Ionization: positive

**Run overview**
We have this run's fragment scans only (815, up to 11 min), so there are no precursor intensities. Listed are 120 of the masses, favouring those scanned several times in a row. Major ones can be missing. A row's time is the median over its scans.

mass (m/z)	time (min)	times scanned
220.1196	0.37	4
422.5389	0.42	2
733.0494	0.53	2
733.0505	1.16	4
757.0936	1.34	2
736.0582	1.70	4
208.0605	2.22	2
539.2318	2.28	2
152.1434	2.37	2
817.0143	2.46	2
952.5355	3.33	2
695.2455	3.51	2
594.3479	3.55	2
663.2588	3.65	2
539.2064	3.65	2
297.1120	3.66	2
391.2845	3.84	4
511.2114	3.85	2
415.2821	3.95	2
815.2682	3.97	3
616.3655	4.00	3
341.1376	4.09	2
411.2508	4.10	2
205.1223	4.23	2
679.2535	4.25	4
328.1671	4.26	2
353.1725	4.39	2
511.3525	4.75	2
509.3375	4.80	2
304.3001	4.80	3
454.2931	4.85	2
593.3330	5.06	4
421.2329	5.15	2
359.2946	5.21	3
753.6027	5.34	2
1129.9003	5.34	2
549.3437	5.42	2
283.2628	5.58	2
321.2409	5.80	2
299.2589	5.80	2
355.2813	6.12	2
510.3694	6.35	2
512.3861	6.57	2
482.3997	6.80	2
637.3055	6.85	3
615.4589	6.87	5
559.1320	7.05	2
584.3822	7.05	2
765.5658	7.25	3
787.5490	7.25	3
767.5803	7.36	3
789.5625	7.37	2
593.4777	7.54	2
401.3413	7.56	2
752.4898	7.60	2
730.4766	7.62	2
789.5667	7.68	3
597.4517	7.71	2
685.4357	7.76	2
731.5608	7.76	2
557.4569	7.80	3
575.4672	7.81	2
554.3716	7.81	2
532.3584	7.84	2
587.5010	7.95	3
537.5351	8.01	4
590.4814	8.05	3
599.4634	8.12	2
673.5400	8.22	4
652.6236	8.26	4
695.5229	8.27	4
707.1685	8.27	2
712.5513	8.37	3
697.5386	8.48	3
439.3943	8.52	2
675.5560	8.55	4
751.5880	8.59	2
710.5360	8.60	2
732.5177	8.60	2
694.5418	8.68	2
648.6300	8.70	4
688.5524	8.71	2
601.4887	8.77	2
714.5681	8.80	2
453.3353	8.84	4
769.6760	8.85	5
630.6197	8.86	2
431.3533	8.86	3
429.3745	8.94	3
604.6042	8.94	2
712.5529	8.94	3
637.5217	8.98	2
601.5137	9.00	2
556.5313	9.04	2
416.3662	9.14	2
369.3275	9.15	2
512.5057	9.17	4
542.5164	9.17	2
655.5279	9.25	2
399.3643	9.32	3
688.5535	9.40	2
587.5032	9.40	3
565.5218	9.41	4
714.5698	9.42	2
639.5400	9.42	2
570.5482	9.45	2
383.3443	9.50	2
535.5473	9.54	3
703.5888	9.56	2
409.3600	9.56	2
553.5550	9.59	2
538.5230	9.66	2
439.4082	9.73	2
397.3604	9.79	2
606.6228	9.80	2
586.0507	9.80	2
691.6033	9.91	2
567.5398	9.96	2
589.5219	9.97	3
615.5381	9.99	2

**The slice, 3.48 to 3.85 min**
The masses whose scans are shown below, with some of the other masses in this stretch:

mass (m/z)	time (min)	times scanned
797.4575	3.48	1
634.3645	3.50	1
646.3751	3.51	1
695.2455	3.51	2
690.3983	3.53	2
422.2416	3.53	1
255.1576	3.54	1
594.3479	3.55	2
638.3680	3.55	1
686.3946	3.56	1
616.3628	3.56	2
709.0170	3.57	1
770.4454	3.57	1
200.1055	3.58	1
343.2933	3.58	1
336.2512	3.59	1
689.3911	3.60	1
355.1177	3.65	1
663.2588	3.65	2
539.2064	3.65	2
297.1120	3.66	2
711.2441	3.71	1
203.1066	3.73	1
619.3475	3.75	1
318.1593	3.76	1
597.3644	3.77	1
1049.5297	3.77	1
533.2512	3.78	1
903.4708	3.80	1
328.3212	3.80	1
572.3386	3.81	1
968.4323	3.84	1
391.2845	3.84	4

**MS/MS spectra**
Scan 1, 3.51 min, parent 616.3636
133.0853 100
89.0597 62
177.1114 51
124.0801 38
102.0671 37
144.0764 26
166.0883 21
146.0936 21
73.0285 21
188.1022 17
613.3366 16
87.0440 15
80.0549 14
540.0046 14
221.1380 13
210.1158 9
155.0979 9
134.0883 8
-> Fragments with one fitting formula: 144.0764 C5H10N3O2+, 89.0597 C4H9O2+, 87.0440 C4H7O2+, 73.0285 C3H5O2+. Possible markers: 89.0597 (polyethylene glycol unit).

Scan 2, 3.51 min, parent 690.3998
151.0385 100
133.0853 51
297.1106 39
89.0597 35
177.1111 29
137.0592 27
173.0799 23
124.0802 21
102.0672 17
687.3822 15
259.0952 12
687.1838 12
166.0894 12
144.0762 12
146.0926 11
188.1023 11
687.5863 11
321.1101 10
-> Fragments with one fitting formula: 146.0926 C5H12N3O2+, 144.0762 C5H10N3O2+, 89.0597 C4H9O2+. Possible markers: 89.0597 (polyethylene glycol unit).

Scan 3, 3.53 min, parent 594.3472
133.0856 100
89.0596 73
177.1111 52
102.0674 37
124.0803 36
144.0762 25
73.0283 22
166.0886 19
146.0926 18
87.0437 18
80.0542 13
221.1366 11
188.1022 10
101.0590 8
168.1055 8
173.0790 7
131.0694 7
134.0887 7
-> Fragments with one fitting formula: 146.0926 C5H12N3O2+, 144.0762 C5H10N3O2+, 89.0596 C4H9O2+, 87.0437 C4H7O2+, 73.0283 C3H5O2+. Possible markers: 89.0596 (polyethylene glycol unit).

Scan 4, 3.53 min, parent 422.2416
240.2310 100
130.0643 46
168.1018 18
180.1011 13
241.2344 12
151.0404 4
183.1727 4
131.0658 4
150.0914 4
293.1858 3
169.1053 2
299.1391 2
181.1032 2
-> Ion formula probably C25H32N3O3+. This scan alone may not settle the call.

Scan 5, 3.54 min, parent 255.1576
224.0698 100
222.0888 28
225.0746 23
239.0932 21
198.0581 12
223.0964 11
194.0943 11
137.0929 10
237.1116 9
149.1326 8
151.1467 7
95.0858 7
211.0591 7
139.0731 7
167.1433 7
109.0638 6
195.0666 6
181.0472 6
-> Fragments with one fitting formula: 167.1433 C11H19O+, 149.1326 C11H17+, 95.0858 C7H11+.

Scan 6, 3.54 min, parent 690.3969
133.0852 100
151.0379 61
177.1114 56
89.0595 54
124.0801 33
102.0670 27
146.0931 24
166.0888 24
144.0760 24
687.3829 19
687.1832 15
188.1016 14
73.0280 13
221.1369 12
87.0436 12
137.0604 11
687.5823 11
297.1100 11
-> Fragments with one fitting formula: 137.0604 C8H9O2+, 89.0595 C4H9O2+, 87.0436 C4H7O2+, 73.0280 C3H5O2+. Possible markers: 89.0595 (polyethylene glycol unit).

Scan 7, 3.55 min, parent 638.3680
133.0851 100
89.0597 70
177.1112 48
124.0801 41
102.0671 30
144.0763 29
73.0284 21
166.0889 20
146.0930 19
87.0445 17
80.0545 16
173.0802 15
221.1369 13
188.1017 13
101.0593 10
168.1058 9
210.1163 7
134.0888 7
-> Fragments with one fitting formula: 144.0763 C5H10N3O2+, 89.0597 C4H9O2+, 87.0445 C4H7O2+, 73.0284 C3H5O2+. Possible markers: 89.0597 (polyethylene glycol unit).

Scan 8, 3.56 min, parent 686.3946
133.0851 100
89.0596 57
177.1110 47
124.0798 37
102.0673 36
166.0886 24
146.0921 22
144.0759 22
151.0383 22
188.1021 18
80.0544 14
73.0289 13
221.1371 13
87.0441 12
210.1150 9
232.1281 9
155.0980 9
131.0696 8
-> Fragments with one fitting formula: 146.0921 C5H12N3O2+, 89.0596 C4H9O2+, 87.0441 C4H7O2+, 73.0289 C3H5O2+. Possible markers: 89.0596 (polyethylene glycol unit).

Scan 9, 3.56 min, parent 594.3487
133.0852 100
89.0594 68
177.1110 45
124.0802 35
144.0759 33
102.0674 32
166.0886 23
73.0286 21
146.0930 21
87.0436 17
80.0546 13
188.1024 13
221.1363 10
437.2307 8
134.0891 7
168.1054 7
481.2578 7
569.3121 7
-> Fragments with one fitting formula: 89.0594 C4H9O2+, 87.0436 C4H7O2+, 73.0286 C3H5O2+. Possible markers: 89.0594 (polyethylene glycol unit).

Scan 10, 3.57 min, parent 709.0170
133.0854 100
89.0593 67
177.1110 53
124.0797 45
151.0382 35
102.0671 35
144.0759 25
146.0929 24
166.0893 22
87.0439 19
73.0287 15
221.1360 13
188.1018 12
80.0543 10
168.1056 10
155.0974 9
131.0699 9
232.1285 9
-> Fragments with one fitting formula: 89.0593 C4H9O2+, 87.0439 C4H7O2+, 73.0287 C3H5O2+. Possible markers: 89.0593 (polyethylene glycol unit).

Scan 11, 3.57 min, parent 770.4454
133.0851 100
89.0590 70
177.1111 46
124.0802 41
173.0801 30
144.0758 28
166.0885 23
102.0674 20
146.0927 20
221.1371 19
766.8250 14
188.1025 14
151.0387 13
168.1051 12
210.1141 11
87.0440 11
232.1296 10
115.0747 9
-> Fragments with one fitting formula: 89.0590 C4H9O2+, 87.0440 C4H7O2+. Possible markers: 89.0590 (polyethylene glycol unit).

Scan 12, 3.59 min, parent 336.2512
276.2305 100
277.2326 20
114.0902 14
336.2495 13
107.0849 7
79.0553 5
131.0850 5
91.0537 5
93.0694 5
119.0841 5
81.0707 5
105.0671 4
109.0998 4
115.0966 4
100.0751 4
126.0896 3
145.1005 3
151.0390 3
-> Mass differences fit C2H4O2 to 276.2305. Fragments with one fitting formula: 131.0850 C10H11+, 107.0849 C8H11+, 93.0694 C7H9+, 91.0537 C7H7+.

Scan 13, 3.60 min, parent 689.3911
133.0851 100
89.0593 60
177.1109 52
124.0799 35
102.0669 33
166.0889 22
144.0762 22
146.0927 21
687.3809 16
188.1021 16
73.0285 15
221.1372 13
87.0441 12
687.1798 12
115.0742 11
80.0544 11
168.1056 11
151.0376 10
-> Fragments with one fitting formula: 144.0762 C5H10N3O2+, 89.0593 C4H9O2+, 87.0441 C4H7O2+, 73.0285 C3H5O2+. Possible markers: 89.0593 (polyethylene glycol unit).

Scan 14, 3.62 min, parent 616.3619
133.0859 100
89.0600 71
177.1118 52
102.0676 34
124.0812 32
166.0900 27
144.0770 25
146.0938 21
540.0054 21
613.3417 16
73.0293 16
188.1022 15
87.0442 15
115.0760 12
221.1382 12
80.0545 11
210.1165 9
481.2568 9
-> Fragments with one fitting formula: 115.0760 C6H11O2+, 89.0600 C4H9O2+, 87.0442 C4H7O2+, 73.0293 C3H5O2+. Possible markers: 89.0600 (polyethylene glycol unit).

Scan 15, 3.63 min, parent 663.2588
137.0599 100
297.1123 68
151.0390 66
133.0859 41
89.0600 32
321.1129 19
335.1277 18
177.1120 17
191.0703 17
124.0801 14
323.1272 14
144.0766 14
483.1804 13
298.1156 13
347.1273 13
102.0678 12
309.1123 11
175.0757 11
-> Ion formula probably C40H39O9+. This ion alone may not settle the call. Confidence 0.61.
Peaks: 137.0599 C8H9O2+ | 151.0390 C8H7O3+ | 175.0757 C11H11O2+ | 191.0703 C11H11O3+ | 297.1123 C18H17O4+ | 309.1123 C19H17O4+ | 321.1129 C20H17O4+ | 323.1272 C20H19O4+ | 335.1277 C21H19O4+ | 347.1273 C22H19O4+ | 483.1804 C30H27O6+

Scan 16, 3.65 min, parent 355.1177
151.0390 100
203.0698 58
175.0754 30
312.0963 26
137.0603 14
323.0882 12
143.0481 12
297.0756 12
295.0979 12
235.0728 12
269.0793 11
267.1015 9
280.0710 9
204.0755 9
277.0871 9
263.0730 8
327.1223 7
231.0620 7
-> Ion C20H19O6+, likely [M+H]+ of C20H18O6; structure open. Confidence 0.85.
Possible structures for C20H18O6 [M+H]+ (probability): Preussidone, COc1cc(C2=CC(=O)C(C)(c3ccc(O)c(OC)c3)C2=O)ccc1O (0.18) | COc1cc(C2Oc3c(OC)cc(C=CC=O)cc3C2C=O)ccc1O (0.08) | COc1cc(C=C(C=O)C(C=O)=Cc2ccc(O)c(OC)c2)ccc1O (0.05) | COc1cc(-c2oc(-c3ccc(O)c(OC)c3)c(C=O)c2C)ccc1O (in silico) (0.03) | not listed (0.66)
Peaks: 137.0603 C8H9O2+ | 151.0390 C8H7O3+ | 175.0754 C11H11O2+ | 203.0698 C12H11O3+ | 267.1015 C17H15O3+ | 277.0871 C18H13O3+ | 295.0979 C18H15O4+ | 297.0756 C17H13O5+ | 327.1223 C19H19O5+

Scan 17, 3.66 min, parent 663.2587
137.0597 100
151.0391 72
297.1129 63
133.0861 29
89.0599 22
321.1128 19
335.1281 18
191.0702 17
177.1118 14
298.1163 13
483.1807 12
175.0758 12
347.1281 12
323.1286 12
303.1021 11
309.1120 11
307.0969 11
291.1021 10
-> Ion formula probably C40H39O9+. This ion alone may not settle the call. Confidence 0.70.
Peaks: 137.0597 C8H9O2+ | 151.0391 C8H7O3+ | 175.0758 C11H11O2+ | 191.0702 C11H11O3+ | 291.1021 C19H15O3+ | 297.1129 C18H17O4+ | 303.1021 C20H15O3+ | 307.0969 C19H15O4+ | 309.1120 C19H17O4+ | 321.1128 C20H17O4+ | 323.1286 C20H19O4+ | 335.1281 C21H19O4+ | 347.1281 C22H19O4+ | 483.1807 C30H27O6+

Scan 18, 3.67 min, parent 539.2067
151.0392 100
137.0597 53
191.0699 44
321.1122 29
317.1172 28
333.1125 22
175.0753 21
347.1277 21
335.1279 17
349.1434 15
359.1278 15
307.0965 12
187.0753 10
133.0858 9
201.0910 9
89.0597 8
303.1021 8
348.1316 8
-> Formula candidates: C25H35N2O9S+ 0.15. Fragments with one fitting formula: 89.0597 C4H9O2+.

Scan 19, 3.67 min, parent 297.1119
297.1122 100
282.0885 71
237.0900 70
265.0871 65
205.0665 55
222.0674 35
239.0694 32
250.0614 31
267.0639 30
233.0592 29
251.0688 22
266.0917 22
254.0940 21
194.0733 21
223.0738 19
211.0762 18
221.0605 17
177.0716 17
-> Ion C18H17O4+, likely [M+H]+ of C18H16O4; structure open. Confidence 0.78.
Possible structures for C18H16O4 [M+H]+ (probability): 5-(4-hydroxy-3-methoxyphenyl)-3-methoxynaphthalen-2-ol, COc1cc(-c2cccc3cc(O)c(OC)cc23)ccc1O (0.37) | Dehydroxymethylailanthoidol, C=Cc1cc(OC)c2oc(-c3ccc(O)c(OC)c3)cc2c1 (0.11) | 8-(4-hydroxy-3-methoxyphenyl)-3-methoxynaphthalen-2-ol, COc1cc(-c2cccc3cc(OC)c(O)cc23)ccc1O (0.09) | COc1ccc(C=Cc2cc(OC)c3ccoc3c2)cc1O (0.05) | COc1ccc(C=Cc2cc(OC)c3occc3c2)cc1O (0.05) | not listed (0.33)
Peaks: 194.0733 C14H10O+• | 211.0762 C14H11O2+ | 221.0605 C15H9O2+ | 222.0674 C15H10O2+• | 233.0592 C16H9O2+ | 239.0694 C15H11O3+ | 254.0940 C16H14O3+• | 265.0871 C17H13O3+ | 282.0885 C17H14O4+• | 297.1122 C18H17O4+ (precursor)

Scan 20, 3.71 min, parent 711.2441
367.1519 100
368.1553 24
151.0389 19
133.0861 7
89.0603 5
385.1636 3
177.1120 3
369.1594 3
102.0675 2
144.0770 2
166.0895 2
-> Ion formula probably C40H39O12+. The call may need more than this one scan.

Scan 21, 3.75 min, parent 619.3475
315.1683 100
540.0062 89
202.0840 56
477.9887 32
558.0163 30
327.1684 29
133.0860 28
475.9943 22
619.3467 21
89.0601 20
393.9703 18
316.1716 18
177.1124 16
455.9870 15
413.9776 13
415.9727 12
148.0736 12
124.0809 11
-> [M+Na]+ of C33H48N4O6; best candidate, uncertain: Stercobilinogen, CCC1C(=O)NC(Cc2[nH]c(Cc3[nH]c(CC4NC(=O)C(C)C4CC)c(C)c3CCC(=O)O)c(CCC(=O)O)c2C)C1C.

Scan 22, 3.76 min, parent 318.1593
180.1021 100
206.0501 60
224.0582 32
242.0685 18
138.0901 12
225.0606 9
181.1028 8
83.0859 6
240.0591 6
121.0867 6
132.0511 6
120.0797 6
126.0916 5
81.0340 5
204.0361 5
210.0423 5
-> Fragments with one fitting formula: 126.0916 C7H12NO+, 121.0867 C5H13O3+, 83.0859 C6H11+, 81.0340 C5H5O+.

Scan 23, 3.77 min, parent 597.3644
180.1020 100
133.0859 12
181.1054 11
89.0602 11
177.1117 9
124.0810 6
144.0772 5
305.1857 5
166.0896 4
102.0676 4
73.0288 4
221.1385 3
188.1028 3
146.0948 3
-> Elutes with scan 21, and together they fit one molecule, C33H48N4O6, as [M+Na]+ there and [M+H]+ here. [M+H]+ of C33H48N4O6; best candidate, uncertain: Stercobilinogen, CCC1C(=O)NC(Cc2[nH]c(Cc3[nH]c(CC4NC(=O)C(C)C4CC)c(C)c3CCC(=O)O)c(CCC(=O)O)c2C)C1C. This ion alone may not settle the call. Confidence 0.66.
Peaks: 144.0772 C5H10N3O2+ | 180.1020 C10H14NO2+ | 305.1857 C17H25N2O3+

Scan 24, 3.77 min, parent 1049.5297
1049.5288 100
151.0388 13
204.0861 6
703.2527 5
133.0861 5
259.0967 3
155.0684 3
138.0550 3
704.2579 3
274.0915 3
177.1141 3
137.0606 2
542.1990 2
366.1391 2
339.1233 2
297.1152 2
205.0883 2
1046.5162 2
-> Fragments with one fitting formula: 137.0606 C8H9O2+, 133.0861 C6H13O3+. Possible markers: 133.0861 (polyethylene glycol unit).

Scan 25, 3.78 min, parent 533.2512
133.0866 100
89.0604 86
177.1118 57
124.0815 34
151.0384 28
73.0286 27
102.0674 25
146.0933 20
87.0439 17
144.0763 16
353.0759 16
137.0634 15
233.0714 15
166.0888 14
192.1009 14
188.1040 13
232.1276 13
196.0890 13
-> Fragments with one fitting formula: 144.0763 C5H10N3O2+, 133.0866 C6H13O3+, 89.0604 C4H9O2+, 87.0439 C4H7O2+, 73.0286 C3H5O2+. Possible markers: 133.0866 (polyethylene glycol unit), 89.0604 (polyethylene glycol unit).

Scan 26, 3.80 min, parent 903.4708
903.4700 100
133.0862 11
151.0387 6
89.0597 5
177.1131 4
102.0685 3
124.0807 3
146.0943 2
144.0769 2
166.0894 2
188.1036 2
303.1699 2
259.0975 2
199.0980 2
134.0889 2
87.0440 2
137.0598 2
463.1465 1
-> Fragments with one fitting formula: 144.0769 C5H10N3O2+, 133.0862 C6H13O3+, 89.0597 C4H9O2+, 87.0440 C4H7O2+. Possible markers: 133.0862 (polyethylene glycol unit), 89.0597 (polyethylene glycol unit).

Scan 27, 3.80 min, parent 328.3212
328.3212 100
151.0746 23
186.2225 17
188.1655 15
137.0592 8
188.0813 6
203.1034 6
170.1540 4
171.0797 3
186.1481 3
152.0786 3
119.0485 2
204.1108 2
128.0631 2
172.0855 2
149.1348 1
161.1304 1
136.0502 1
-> Composition C20H42NO2+; not identified further. This scan alone may not settle the call.

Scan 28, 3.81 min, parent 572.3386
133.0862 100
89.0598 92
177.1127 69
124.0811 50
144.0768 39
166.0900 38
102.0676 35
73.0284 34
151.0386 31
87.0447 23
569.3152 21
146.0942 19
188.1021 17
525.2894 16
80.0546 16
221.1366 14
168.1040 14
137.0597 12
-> Fragments with one fitting formula: 144.0768 C5H10N3O2+, 133.0862 C6H13O3+, 89.0598 C4H9O2+, 87.0447 C4H7O2+, 73.0284 C3H5O2+. Possible markers: 133.0862 (polyethylene glycol unit), 89.0598 (polyethylene glycol unit).

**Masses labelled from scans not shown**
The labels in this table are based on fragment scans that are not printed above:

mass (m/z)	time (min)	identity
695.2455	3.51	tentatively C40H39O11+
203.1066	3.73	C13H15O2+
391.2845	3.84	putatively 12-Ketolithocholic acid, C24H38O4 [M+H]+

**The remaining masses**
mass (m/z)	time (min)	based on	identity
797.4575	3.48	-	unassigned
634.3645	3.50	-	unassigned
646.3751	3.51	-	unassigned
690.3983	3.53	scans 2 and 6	unassigned
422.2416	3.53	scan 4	tentatively C25H32N3O3+
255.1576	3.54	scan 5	unassigned
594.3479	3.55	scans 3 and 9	unassigned
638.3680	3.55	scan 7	unassigned
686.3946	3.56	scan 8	unassigned
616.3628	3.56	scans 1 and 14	unassigned
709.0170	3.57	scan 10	unassigned
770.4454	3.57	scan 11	unassigned
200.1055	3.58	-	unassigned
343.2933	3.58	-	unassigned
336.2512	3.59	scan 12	unassigned
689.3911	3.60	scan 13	unassigned
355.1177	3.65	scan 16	probably C20H18O6 [M+H]+
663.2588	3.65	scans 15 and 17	tentatively C40H39O9+
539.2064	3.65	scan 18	unassigned
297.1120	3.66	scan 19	probably C18H16O4 [M+H]+
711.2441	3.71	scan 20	tentatively C40H39O12+
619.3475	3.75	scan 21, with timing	probably [M+Na]+ of the molecule that gives 597.3644 (tentatively Stercobilinogen)
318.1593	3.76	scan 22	unassigned
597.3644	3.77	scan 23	tentatively Stercobilinogen, C33H48N4O6 [M+H]+
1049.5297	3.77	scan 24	unassigned
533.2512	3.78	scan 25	unassigned
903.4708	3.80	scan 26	unassigned
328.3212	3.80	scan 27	probably C20H42NO2+
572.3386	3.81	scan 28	unassigned
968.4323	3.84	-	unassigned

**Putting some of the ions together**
- At 3.77 min, 2 masses probably come from one molecule, tentatively Stercobilinogen (C33H48N4O6): 597.3644 [M+H]+ and 619.3475 [M+Na]+.